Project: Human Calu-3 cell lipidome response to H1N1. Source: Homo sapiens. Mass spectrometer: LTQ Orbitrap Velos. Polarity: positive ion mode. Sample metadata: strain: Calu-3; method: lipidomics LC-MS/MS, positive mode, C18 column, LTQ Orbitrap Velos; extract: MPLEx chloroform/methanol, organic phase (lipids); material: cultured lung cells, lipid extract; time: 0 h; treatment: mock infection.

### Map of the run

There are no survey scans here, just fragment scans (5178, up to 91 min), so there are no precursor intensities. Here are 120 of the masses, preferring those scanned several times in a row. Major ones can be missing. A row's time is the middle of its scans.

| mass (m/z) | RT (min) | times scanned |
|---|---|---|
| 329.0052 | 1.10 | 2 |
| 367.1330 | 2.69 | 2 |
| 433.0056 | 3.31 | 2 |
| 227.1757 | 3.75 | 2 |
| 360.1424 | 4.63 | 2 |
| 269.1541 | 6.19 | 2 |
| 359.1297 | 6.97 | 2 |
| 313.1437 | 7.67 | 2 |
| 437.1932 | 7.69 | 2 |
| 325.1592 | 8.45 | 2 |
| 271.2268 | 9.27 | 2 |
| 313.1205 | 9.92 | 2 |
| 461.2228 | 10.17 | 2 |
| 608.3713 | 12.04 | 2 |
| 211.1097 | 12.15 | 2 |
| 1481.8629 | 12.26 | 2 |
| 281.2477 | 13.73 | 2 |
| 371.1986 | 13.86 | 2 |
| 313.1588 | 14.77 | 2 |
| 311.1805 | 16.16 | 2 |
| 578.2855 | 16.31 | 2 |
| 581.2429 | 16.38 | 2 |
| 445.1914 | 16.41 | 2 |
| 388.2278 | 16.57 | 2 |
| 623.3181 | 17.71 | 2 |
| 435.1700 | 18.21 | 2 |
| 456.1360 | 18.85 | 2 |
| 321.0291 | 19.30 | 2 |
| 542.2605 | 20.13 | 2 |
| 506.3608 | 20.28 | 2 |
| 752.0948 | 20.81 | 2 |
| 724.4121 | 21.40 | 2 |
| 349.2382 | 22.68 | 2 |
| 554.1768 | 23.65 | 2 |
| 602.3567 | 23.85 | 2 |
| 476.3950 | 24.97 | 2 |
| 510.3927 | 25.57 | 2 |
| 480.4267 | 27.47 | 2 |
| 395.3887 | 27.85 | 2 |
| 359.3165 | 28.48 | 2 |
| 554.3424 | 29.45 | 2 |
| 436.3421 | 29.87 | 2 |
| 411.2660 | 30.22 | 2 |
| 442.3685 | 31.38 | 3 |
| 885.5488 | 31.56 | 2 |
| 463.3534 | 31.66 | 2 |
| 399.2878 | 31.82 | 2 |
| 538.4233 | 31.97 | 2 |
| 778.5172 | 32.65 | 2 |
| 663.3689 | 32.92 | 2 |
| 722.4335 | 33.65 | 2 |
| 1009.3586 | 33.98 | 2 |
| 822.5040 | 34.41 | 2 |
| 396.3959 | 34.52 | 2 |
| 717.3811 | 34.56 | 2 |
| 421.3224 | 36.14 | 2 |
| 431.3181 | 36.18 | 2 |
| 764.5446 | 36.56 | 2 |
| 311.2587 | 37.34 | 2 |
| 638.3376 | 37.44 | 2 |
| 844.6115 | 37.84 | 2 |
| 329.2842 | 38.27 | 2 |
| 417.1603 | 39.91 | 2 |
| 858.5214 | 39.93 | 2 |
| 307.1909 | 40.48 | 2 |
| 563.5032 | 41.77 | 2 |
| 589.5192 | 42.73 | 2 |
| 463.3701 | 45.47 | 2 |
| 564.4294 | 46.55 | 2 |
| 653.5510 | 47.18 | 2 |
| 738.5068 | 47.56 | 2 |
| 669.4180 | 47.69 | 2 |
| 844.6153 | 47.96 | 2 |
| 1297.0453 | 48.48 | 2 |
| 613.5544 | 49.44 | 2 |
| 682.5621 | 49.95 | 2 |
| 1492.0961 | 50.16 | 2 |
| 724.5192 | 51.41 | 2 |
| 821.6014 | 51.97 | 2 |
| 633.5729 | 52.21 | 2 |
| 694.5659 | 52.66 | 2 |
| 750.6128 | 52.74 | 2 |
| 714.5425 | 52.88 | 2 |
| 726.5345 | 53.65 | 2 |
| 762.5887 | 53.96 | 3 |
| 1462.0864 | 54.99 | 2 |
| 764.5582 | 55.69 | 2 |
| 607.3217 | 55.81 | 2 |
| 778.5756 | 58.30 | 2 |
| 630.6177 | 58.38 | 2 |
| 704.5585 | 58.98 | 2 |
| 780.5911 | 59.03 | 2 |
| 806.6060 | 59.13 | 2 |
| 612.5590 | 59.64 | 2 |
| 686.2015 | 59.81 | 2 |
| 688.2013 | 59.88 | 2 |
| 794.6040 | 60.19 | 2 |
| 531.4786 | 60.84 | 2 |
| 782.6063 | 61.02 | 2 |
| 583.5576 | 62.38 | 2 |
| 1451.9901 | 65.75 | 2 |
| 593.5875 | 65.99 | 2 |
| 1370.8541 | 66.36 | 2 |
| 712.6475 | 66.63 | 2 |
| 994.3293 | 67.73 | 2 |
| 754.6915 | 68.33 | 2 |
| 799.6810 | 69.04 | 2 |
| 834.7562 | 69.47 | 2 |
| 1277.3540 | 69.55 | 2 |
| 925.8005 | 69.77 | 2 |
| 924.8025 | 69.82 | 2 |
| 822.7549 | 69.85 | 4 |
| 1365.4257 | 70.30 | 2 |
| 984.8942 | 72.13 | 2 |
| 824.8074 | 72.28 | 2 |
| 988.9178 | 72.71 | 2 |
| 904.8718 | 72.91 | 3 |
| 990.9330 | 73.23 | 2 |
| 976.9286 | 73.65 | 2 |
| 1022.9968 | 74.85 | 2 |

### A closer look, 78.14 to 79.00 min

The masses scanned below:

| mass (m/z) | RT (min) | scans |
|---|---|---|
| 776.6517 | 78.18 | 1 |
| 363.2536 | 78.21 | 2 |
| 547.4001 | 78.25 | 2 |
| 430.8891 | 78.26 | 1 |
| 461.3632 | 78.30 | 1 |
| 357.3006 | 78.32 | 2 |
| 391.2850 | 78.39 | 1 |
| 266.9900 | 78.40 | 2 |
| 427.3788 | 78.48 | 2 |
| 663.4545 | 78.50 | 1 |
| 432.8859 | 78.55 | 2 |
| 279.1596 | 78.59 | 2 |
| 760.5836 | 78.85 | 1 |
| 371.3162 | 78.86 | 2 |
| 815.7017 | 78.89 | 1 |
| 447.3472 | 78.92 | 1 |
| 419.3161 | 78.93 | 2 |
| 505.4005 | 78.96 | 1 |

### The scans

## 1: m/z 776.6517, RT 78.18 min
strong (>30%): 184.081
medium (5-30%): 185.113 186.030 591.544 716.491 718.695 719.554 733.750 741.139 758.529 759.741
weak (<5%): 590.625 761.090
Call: Tentative composition C44H91NO7P+. A better scan would help confirm this.

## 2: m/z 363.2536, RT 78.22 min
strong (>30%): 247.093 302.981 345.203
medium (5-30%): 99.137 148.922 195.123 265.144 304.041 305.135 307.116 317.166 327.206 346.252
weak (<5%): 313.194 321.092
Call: Tentative composition C22H35O4+. Some main peaks are unassigned, so the spectrum may be mixed.

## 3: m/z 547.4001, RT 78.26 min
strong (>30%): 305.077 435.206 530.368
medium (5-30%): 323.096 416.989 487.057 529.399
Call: Ion formula C33H55O6+; adduct and structure open. A better scan would help confirm this. Some main peaks are unassigned, so the spectrum may be mixed.

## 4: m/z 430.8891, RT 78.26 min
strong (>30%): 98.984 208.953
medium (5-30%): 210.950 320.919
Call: Likely inorganic or metal-containing ion.

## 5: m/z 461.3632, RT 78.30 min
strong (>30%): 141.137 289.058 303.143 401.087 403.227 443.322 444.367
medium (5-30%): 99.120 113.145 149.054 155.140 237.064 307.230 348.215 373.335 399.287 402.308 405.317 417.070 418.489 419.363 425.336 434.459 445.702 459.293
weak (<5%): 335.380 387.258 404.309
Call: Tentative composition C29H49O4+. A better scan would help confirm this. Some main peaks are unassigned, so the spectrum may be mixed.

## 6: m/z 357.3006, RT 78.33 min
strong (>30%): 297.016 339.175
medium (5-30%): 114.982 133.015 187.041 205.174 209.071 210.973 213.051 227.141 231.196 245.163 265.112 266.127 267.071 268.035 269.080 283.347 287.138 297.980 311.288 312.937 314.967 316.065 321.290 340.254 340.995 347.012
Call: Tentative composition C21H41O4+. A better scan would help confirm this. Some main peaks are unassigned, so the spectrum may be mixed.

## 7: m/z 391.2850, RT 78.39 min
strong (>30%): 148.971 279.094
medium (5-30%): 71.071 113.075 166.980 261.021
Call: Tentative composition C24H39O4+. A better scan would help confirm this. Some main peaks are unassigned, so the spectrum may be mixed.

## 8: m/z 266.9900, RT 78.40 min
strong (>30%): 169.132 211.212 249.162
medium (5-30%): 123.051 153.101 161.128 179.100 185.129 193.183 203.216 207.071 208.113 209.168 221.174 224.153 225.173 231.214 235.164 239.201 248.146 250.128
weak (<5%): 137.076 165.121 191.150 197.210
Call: Likely inorganic or metal-containing ion. A better scan would help confirm this.

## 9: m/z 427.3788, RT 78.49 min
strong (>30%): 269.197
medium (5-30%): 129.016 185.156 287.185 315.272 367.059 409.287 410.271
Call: Ion formula C26H51O4+; adduct and structure open. A better scan would help confirm this. Some main peaks are unassigned, so the spectrum may be mixed.

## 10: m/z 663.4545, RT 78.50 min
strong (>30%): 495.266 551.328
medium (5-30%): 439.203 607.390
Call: Neutral losses: C4H8 to 607.390. Fragment formulas: 607.390 C38H56O4P+, 551.328 C34H48O4P+, 495.266 C30H40O4P+. Likely Tris(2,4-di-tert-butylphenyl)phosphate, CC(C)(C)c1ccc(OP(=O)(Oc2ccc(C(C)(C)C)cc2C(C)(C)C)Oc2ccc(C(C)(C)C)cc2C(C)(C)C)c(C(C)(C)C)c1 (C42H63O4P, [M+H]+).
Possible structures for C42H63O4P [M+H]+ (probability): Tris(2,4-di-tert-butylphenyl)phosphate, CC(C)(C)c1ccc(OP(=O)(Oc2ccc(C(C)(C)C)cc2C(C)(C)C)Oc2ccc(C(C)(C)C)cc2C(C)(C)C)c(C(C)(C)C)c1 (0.80) | tris(3,5-ditert-butylphenyl) phosphate, CC(C)(C)c1cc(OP(=O)(Oc2cc(C(C)(C)C)cc(C(C)(C)C)c2)Oc2cc(C(C)(C)C)cc(C(C)(C)C)c2)cc(C(C)(C)C)c1 (0.04) | other (0.16)

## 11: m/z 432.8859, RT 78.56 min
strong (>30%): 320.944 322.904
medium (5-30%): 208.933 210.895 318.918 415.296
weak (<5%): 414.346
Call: Likely inorganic or metal-containing ion. A better scan would help confirm this.

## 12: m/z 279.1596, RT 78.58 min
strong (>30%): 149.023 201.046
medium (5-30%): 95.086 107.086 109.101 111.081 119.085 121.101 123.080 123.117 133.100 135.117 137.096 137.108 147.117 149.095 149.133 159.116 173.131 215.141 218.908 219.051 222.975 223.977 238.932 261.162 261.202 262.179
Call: Fragment formulas: 149.023 C8H5O3+, 109.101 C8H13+. Ion C16H23O4+, likely [M+H]+ of C16H22O4; structure open. Class: Benzene and substituted derivatives.

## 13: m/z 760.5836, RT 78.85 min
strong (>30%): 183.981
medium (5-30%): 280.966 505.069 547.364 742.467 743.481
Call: Tentative composition C42H83NO8P+. A better scan would help confirm this.

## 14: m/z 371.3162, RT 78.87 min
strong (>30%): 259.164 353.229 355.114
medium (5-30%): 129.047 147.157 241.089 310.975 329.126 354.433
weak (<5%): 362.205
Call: Ion formula C22H43O4+; adduct and structure open. A better scan would help confirm this. Some main peaks are unassigned, so the spectrum may be mixed.

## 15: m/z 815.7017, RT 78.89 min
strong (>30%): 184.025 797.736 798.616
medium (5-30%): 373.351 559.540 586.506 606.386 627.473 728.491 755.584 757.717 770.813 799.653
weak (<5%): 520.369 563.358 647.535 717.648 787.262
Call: Tentative composition C47H96N2O6P+.

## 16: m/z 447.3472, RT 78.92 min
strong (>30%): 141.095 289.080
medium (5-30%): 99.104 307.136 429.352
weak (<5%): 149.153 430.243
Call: Tentative composition C28H47O4+. A better scan would help confirm this. Some main peaks are unassigned, so the spectrum may be mixed.

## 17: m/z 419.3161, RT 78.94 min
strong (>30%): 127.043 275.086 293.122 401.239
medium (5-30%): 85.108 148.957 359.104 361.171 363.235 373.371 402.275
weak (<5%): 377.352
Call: Tentative composition C26H43O4+. A better scan would help confirm this. Some main peaks are unassigned, so the spectrum may be mixed.

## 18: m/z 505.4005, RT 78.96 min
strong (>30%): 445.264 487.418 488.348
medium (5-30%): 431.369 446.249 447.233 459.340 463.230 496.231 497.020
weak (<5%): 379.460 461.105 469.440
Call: Tentative composition C30H53N2O4+. A better scan would help confirm this. Some main peaks are unassigned, so the spectrum may be mixed.

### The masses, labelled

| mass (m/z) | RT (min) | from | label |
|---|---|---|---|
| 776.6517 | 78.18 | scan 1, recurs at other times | tentatively C44H91NO7P+ (perhaps background, or a peak's tail) |
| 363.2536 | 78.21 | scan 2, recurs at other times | tentatively C22H35O4+ (the spectrum may be mixed) (perhaps background, or a peak's tail) |
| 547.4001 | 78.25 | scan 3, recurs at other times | probably C33H55O6+ (the spectrum may be mixed) (perhaps background, or a peak's tail) |
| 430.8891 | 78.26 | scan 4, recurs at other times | probably an inorganic or metal-containing ion (perhaps background, or a peak's tail) |
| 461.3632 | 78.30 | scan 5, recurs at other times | tentatively C29H49O4+ (the spectrum may be mixed) (perhaps background, or a peak's tail) |
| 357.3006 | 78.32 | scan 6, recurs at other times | tentatively C21H41O4+ (the spectrum may be mixed) (perhaps background, or a peak's tail) |
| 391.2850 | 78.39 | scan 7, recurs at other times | tentatively C24H39O4+ (the spectrum may be mixed) (perhaps background, or a peak's tail) |
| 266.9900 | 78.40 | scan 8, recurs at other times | probably an inorganic or metal-containing ion (perhaps background, or a peak's tail) |
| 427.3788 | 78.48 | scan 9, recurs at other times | probably C26H51O4+ (the spectrum may be mixed) (perhaps background, or a peak's tail) |
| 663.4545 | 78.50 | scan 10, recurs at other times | likely Tris(2,4-di-tert-butylphenyl)phosphate, C42H63O4P [M+H]+, usually a lab contaminant (perhaps background, or a peak's tail) |
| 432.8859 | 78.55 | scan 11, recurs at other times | probably an inorganic or metal-containing ion (perhaps background, or a peak's tail) |
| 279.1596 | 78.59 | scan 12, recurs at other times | probably C16H22O4 [M+H]+ (perhaps background, or a peak's tail) |
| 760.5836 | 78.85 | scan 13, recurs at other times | tentatively C42H83NO8P+ (perhaps background, or a peak's tail) |
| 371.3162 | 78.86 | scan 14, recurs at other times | probably C22H43O4+ (the spectrum may be mixed) (perhaps background, or a peak's tail) |
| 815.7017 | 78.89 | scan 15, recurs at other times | tentatively C47H96N2O6P+ (perhaps background, or a peak's tail) |
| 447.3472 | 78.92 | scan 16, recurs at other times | tentatively C28H47O4+ (the spectrum may be mixed) (perhaps background, or a peak's tail) |
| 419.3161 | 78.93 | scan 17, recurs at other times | tentatively C26H43O4+ (the spectrum may be mixed) (perhaps background, or a peak's tail) |
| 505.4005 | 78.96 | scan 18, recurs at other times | tentatively C30H53N2O4+ (the spectrum may be mixed) (perhaps background, or a peak's tail) |